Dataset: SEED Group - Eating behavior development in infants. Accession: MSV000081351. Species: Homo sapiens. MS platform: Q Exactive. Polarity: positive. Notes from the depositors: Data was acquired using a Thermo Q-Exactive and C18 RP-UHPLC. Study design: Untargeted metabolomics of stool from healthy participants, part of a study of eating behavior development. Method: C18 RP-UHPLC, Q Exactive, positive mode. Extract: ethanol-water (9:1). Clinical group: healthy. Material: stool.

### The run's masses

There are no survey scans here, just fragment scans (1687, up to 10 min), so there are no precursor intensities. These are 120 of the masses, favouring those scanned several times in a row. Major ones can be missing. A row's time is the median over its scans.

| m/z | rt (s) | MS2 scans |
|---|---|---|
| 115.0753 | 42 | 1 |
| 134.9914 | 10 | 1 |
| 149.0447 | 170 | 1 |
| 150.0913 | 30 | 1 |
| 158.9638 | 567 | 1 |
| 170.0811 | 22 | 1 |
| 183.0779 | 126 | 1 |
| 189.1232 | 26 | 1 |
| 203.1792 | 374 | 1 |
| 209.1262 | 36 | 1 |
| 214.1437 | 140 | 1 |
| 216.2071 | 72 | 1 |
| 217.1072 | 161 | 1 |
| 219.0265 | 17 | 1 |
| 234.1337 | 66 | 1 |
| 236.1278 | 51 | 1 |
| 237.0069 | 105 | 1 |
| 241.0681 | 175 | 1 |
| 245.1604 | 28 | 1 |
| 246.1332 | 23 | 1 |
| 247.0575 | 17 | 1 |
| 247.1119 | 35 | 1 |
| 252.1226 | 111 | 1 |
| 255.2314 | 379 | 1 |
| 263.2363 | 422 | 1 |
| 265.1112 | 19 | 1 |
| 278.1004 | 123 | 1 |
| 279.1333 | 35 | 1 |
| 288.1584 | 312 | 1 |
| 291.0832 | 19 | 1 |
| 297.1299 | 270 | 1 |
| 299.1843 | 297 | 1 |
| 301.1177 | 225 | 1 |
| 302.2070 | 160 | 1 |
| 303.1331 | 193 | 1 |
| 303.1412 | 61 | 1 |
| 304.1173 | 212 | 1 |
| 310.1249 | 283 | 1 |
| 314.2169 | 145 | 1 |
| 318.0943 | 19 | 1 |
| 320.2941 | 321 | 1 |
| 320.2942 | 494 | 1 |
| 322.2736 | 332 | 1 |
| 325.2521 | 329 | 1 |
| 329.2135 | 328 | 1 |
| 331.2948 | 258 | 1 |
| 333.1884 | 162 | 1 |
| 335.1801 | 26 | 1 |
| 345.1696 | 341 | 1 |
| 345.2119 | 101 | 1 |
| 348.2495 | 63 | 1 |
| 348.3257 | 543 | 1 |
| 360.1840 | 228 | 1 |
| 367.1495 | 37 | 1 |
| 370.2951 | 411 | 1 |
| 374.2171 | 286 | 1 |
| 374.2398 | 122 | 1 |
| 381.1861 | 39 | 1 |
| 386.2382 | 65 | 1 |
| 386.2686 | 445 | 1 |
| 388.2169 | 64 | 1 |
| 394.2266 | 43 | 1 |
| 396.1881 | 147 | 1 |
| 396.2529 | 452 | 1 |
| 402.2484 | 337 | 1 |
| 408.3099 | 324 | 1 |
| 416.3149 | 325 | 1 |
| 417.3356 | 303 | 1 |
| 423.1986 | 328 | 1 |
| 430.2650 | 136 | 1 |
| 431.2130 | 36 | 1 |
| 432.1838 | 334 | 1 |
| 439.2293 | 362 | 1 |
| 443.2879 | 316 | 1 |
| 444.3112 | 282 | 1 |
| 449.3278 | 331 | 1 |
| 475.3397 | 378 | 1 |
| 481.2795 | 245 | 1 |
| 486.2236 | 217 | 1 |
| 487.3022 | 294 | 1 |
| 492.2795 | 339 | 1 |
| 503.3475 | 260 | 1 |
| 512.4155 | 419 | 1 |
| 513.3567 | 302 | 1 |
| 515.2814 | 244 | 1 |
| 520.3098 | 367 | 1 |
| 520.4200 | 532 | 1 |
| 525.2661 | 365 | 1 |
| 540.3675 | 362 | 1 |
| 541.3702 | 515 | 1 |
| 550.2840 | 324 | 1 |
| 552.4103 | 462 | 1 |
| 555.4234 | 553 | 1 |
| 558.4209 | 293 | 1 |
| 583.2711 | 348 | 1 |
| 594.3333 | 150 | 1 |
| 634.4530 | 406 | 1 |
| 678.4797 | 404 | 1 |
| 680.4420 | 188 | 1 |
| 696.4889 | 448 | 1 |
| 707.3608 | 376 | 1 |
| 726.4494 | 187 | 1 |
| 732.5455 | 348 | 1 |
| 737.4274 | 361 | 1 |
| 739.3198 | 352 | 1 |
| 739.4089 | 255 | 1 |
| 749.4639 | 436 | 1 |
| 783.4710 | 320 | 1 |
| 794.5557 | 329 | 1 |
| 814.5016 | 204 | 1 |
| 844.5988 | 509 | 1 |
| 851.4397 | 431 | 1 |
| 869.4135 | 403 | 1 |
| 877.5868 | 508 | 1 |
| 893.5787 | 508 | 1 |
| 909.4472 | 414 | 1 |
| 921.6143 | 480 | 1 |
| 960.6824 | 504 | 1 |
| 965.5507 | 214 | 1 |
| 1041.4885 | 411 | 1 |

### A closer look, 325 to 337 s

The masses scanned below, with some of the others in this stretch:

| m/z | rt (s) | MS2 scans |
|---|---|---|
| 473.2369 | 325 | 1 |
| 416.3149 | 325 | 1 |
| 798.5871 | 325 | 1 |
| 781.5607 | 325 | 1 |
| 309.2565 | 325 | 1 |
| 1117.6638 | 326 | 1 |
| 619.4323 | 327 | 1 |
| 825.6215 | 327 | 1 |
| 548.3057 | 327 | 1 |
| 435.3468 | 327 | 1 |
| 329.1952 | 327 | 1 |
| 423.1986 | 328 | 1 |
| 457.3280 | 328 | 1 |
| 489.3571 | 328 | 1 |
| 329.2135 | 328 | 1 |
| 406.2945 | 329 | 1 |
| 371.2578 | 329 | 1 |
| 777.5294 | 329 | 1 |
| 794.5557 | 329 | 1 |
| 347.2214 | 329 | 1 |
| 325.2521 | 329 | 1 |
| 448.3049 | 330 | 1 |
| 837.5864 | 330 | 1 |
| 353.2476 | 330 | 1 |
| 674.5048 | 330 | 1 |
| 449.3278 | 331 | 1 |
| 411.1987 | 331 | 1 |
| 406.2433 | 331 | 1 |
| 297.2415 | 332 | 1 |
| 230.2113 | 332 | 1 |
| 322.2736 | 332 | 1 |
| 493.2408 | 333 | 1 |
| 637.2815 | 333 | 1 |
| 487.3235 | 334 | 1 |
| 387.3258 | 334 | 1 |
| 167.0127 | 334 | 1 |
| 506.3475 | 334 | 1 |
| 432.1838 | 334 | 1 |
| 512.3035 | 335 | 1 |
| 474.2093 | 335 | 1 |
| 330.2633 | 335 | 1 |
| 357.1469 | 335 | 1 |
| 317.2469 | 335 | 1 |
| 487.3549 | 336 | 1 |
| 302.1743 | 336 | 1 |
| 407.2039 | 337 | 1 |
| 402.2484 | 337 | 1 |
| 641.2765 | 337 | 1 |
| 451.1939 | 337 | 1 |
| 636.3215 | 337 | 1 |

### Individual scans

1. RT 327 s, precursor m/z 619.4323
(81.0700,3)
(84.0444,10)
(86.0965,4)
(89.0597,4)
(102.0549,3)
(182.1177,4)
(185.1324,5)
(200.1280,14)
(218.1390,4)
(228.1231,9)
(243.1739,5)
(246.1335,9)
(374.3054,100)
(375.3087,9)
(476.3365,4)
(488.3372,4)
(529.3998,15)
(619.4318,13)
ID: By mass alone: 84.0444 C4H6NO+. Formula candidates: C35H59N2O7+ 0.20. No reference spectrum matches.

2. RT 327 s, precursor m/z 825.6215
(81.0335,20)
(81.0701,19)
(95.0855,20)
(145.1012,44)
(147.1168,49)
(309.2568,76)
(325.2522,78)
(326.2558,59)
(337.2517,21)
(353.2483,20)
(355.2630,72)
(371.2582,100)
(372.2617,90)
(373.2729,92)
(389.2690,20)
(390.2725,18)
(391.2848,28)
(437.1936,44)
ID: By mass alone: 147.1168 C11H15+, 145.1012 C11H13+, 95.0855 C7H11+, 81.0701 C6H9+, 81.0335 C5H5O+. No formula scored well. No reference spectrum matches.

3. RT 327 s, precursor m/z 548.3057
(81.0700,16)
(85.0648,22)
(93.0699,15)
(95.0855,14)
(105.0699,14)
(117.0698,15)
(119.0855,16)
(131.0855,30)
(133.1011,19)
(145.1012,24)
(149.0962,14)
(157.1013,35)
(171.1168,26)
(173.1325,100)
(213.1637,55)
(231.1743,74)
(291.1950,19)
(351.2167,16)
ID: Fragments: 231.1743 C16H23O+, 173.1325 C13H17+. Likely formula C26H42O11 ([M+NH4]+, ion C26H46NO11+). (p = 0.95)

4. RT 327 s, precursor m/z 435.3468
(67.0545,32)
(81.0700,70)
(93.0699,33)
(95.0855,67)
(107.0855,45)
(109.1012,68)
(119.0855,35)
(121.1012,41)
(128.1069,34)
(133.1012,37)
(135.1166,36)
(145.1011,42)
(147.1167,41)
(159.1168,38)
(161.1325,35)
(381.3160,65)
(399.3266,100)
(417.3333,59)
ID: Composition C27H47O4+; not identified further. (p = 1.00) Class: Steroids and steroid derivatives.

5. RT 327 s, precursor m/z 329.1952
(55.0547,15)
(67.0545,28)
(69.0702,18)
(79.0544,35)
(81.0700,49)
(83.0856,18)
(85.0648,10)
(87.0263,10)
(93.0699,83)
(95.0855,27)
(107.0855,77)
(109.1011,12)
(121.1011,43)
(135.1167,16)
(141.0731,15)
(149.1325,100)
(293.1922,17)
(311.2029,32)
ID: Likely formula C17H28O6 ([M+H]+, ion C17H29O6+). (p = 0.93)

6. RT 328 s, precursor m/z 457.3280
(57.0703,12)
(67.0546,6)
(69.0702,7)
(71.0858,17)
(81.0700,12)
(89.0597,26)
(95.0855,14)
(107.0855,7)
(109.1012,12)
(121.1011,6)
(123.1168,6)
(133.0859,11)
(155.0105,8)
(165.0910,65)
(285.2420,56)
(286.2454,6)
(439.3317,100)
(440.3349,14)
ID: Best ion formula, uncertain: C29H45O4+. This scan alone may not settle the call. (p = 0.87)

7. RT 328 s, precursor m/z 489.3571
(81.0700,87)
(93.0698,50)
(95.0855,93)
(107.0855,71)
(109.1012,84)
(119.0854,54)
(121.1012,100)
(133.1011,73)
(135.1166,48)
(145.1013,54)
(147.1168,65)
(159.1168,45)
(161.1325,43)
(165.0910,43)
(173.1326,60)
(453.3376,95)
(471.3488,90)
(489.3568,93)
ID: Composition C30H49O5+; not identified further. (p = 0.99)

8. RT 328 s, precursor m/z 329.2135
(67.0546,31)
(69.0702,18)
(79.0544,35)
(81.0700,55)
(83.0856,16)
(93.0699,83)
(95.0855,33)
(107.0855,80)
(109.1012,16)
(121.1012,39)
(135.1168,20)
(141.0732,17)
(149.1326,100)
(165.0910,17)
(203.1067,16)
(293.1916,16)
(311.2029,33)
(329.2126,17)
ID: Assigned ions: 149.1326 C11H17+, 93.0699 C7H9+. Precursor ion composition C18H30FO4+; no structure assigned.

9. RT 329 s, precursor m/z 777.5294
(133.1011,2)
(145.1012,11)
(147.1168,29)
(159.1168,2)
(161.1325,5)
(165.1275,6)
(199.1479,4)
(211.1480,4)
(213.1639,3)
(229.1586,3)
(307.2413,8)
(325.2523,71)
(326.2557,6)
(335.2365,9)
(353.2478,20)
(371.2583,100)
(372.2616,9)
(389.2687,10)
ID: Fragments: 371.2583 C24H35O3+, 325.2523 C23H33O+, 147.1168 C11H15+. Best ion formula, uncertain: C48H73O8+. (p = 0.90)

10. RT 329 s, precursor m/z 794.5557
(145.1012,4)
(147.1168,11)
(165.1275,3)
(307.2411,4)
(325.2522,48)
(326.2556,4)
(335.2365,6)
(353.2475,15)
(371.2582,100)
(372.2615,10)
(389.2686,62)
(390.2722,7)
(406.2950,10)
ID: Likely formula C24H36O4 ([2M+NH4]+, ion C48H76NO8+). Another ion of the same compound would help confirm this. (p = 0.89)

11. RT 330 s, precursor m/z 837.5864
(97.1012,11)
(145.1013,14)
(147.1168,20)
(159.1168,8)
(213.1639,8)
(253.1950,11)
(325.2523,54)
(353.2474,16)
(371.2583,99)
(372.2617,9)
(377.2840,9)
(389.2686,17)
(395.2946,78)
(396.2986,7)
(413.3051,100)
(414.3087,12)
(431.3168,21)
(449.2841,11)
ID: Likely formula C51H80O9 ([M+H]+, ion C51H81O9+). (p = 0.70)

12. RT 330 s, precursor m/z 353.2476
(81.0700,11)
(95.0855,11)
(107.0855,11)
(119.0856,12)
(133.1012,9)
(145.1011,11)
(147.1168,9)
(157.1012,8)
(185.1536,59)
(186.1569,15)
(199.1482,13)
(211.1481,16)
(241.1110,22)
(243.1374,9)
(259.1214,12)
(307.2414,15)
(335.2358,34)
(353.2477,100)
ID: Losses from the precursor: CH2O2 to 307.2414. Peaks explained: 335.2358 C24H31O+, 307.2414 C23H31+, 211.1481 C16H19+, 199.1482 C15H19+, 185.1536 C11H21O2+, 119.0856 C9H11+. Likely formula C24H36O4 ([M+H-2H2O]+, ion C24H33O2+). (p = 0.77). Class: Steroids and steroid derivatives.
Structure candidates, most likely first:
3,12-Diketocholanic acid, CC(CCC(=O)O)C1CCC2C3CCC4CC(=O)CCC4(C)C3CC(=O)C12C as [M+H-2H2O]+, p=46%
3-Oxo-5beta-chola-8(14),11-dien-24-oic Acid, CC(CCC(=O)O)C1CCC2=C3CCC4CC(=O)CCC4(C)C3C=CC21C as [M+H-H2O]+, p=6%
7,12-Dioxo-5beta-cholan-24-oic acid, CC(CCC(=O)O)C1CCC2C3C(=O)CC4CCCCC4(C)C3CC(=O)C12C as [M+H-2H2O]+, p=3%
none of these, p=45%

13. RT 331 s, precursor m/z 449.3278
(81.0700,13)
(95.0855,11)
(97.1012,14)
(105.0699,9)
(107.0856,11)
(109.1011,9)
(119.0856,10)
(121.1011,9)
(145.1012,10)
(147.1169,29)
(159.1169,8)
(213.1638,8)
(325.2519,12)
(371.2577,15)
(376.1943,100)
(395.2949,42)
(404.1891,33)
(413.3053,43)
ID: Best ion formula, uncertain: C27H45O5+. (p = 0.87) Class: Steroids and steroid derivatives. This scan alone may not settle the call.

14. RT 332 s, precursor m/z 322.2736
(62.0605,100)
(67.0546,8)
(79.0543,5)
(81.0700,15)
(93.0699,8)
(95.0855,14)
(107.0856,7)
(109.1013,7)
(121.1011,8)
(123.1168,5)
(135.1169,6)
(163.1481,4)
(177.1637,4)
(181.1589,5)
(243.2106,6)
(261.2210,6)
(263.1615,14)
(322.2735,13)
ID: Peaks explained: 95.0855 C7H11+, 81.0700 C6H9+, 62.0605 C2H8NO+. A weak lead: NAE 18:3, C20H35NO2, [M+H]+. (p = 0.97)

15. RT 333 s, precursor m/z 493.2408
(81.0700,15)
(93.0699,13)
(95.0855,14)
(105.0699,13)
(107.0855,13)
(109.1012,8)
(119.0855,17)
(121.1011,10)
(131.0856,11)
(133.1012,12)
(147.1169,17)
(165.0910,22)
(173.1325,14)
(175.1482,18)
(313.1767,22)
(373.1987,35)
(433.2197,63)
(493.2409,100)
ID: Losses from the precursor: C2H4O2 to 433.2197, C6H12O6 to 313.1767. Likely formula C24H38O9 ([M+Na]+, ion C24H38NaO9+). (p = 0.89)

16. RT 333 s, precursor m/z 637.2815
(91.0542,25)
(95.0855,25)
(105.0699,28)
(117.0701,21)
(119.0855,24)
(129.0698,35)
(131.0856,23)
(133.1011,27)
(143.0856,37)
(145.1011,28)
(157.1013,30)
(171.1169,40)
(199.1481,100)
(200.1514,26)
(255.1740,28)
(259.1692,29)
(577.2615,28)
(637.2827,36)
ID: Losses from the precursor: C2H4O2 to 577.2615. Best ion formula, uncertain: C30H46NaO13+. (p = 0.56)

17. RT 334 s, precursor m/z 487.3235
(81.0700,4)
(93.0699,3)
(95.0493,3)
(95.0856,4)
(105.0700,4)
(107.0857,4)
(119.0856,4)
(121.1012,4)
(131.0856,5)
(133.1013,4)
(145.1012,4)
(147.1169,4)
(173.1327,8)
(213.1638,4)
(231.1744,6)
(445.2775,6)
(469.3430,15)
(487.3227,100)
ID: Losses from the precursor: C3H6 to 445.2775. By mass alone: 173.1327 C13H17+, 145.1012 C11H13+, 131.0856 C10H11+, 119.0856 C9H11+, 95.0856 C7H11+. No formula scored well. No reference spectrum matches.

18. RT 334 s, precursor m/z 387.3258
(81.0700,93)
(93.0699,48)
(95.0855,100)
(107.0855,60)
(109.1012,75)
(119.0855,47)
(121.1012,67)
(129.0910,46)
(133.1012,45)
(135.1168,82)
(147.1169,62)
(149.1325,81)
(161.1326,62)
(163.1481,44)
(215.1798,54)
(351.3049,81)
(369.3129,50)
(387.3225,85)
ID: Fragments: 135.1168 C10H15+, 95.0855 C7H11+, 81.0700 C6H9+. Level 3: related to the [M+H-H2O]+ ion of 24(S)-hydroxycholesterol, CC(C)C(O)CCC(C)C1CCC2C3CC=C4CC(O)CCC4(C)C3CCC12C, with +O -CH2 (+1.9793 Da). That gives C26H43O2+. The formula is firmer than the structure.

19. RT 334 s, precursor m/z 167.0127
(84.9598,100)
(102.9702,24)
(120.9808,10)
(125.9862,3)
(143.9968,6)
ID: Likely inorganic or metal-containing ion. (p = 0.80)

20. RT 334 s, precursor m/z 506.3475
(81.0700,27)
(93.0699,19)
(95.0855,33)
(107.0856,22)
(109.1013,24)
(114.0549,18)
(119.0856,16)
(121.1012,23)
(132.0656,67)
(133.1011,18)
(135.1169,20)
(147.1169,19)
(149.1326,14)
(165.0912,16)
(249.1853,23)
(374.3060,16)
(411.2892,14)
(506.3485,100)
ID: Losses from the precursor: C5H8O4 to 374.3060. Best ion formula, uncertain: C29H48NO6+. This scan alone may not settle the call. (p = 0.85)

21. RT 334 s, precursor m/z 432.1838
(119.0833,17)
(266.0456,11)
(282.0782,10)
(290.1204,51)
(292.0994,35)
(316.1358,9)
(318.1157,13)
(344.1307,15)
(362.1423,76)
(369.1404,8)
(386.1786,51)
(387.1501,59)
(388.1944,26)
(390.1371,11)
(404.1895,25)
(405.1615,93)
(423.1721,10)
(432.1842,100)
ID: Losses from the precursor: CO to 404.1895, C3H6 to 390.1371, CO2 to 388.1944, CH2O2 to 386.1786. Formula candidates: C23H30NO5S+ 0.57; C17H31NNaO10+ 0.27. Top candidate: [M+H]+ of C23H29NO5S. If C23H30NO5S+: assigned ions: 362.1423 C19H24NO4S+, 290.1204 C16H20NO2S+. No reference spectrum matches.

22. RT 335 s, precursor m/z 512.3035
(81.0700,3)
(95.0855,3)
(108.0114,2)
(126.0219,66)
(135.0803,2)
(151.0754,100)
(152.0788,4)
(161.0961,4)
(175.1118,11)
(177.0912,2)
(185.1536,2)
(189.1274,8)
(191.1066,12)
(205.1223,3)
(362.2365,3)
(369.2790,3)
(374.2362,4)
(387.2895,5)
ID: Peaks explained: 191.1066 C12H15O2+, 175.1118 C12H15O+, 151.0754 C9H11O2+, 126.0219 C2H8NO3S+. Likely formula C27H45NO6S ([M+H]+, ion C27H46NO6S+). (p = 0.84).
Structure candidates for C27H45NO6S [M+H]+, most likely first:
Cc1c(O)cc2c(c1C)OC(C)(CCCC(C)CCCC(C)CCC(=O)NCCS(=O)(=O)O)CC2 (in silico), p=17%
none of these, p=83%

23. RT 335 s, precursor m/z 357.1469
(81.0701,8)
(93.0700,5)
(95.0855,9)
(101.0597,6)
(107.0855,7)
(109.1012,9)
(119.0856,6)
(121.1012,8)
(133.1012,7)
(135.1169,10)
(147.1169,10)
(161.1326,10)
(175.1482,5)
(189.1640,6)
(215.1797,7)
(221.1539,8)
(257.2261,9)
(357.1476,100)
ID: By mass alone: 161.1326 C12H17+, 147.1169 C11H15+, 135.1169 C10H15+, 109.1012 C8H13+, 95.0855 C7H11+. Formula candidates: C16H25N2O5S+ 0.12. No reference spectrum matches.

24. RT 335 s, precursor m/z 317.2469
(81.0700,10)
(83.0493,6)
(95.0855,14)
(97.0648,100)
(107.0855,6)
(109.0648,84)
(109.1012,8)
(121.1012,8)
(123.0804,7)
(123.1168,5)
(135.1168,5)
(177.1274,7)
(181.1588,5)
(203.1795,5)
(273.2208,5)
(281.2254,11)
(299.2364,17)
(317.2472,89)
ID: Losses from the precursor: H2O to 299.2364, 2 H2O to 281.2254. [M+H]+ of C21H32O2; best candidate, uncertain: 20-hydroxypregn-4-en-3-one, CC(O)C1CCC2C3CCC4=CC(=O)CCC4(C)C3CCC12C. (p = 0.56). Class: Steroids and steroid derivatives.
Structure candidates for C21H32O2 [M+H]+, most likely first:
20-hydroxypregn-4-en-3-one, CC(O)C1CCC2C3CCC4=CC(=O)CCC4(C)C3CCC12C, p=56%
Calusterone, CC1CC2=CC(=O)CCC2(C)C2CCC3(C)C(CCC3(C)O)C12, p=7%
CC1CC2=CC(=O)CCC2(C)C2CCC3(C)C(O)CCC3C12C, p=4%
none of these, p=33%

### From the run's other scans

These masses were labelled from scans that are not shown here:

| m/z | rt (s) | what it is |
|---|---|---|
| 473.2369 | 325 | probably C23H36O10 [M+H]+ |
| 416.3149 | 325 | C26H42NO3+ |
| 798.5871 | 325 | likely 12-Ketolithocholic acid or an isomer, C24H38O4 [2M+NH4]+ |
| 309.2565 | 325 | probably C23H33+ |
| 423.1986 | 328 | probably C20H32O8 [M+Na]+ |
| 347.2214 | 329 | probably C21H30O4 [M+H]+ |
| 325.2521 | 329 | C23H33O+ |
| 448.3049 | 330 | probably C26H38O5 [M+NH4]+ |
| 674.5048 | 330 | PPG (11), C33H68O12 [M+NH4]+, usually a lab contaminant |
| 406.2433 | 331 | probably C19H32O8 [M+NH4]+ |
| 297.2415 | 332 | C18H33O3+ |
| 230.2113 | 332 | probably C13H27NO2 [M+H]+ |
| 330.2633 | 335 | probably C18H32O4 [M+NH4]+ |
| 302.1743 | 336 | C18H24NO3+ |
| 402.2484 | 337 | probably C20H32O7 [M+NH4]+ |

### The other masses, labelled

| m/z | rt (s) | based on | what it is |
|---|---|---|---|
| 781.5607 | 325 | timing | probably [2M+H]+ of the molecule that gives 798.5871 (likely 12-Ketolithocholic acid or an isomer) |
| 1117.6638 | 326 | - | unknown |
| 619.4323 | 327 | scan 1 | unknown |
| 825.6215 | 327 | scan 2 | unknown |
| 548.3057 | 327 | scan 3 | probably C26H42O11 [M+NH4]+ |
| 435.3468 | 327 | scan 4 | C27H47O4+ |
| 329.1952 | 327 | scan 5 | probably C17H28O6 [M+H]+ |
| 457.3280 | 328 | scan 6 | tentatively C29H45O4+ |
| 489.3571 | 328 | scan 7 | C30H49O5+ |
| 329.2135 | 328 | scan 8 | C18H30FO4+ |
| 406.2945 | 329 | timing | probably [M+NH4]+ of the molecule that gives 794.5557 (C24H36O4) |
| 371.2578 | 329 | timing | probably [M+H-H2O]+ of the molecule that gives 794.5557 (C24H36O4) |
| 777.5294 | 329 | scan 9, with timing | probably [2M+H]+ of the molecule that gives 794.5557 (C24H36O4) |
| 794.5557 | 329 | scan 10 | probably C24H36O4 [2M+NH4]+ |
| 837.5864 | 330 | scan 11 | probably C51H80O9 [M+H]+ |
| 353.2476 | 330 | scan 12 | probably C24H36O4 [M+H-2H2O]+ |
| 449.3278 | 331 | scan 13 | tentatively C27H45O5+ |
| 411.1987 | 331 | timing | probably [M+Na]+ of the molecule that gives 406.2433 (C19H32O8) |
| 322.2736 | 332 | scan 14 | tentatively NAE 18:3, C20H35NO2 [M+H]+ |
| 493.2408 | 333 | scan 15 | probably C24H38O9 [M+Na]+ |
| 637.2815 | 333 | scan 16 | tentatively C30H46NaO13+ |
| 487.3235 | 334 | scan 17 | unknown |
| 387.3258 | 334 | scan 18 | C26H43O2+ |
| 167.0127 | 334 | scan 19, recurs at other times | probably an inorganic or metal-containing ion (perhaps background, or a peak's tail) |
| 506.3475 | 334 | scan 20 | tentatively C29H48NO6+ |
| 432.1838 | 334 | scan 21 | unknown |
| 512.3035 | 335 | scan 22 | probably C27H45NO6S [M+H]+ |
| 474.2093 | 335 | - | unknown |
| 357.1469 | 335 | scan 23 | unknown |
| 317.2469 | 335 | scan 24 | tentatively 20-hydroxypregn-4-en-3-one, C21H32O2 [M+H]+ |
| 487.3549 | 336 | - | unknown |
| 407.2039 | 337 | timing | probably [M+Na]+ of the molecule that gives 402.2484 (C20H32O7) |
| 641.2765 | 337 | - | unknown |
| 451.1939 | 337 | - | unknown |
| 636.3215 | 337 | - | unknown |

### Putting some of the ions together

- At 325 s, 2 masses probably come from one molecule, likely 12-Ketolithocholic acid or an isomer (C24H38O4): 798.5871 [2M+NH4]+ and 781.5607 [2M+H]+.
- At 329 s, 4 masses probably come from one molecule, C24H36O4: 794.5557 [2M+NH4]+, 406.2945 [M+NH4]+, 371.2578 [M+H-H2O]+ and 777.5294 [2M+H]+.
- At 331 s, 2 masses probably come from one molecule, C19H32O8: 406.2433 [M+NH4]+ and 411.1987 [M+Na]+.
- At 337 s, 2 masses probably come from one molecule, C20H32O7: 402.2484 [M+NH4]+ and 407.2039 [M+Na]+.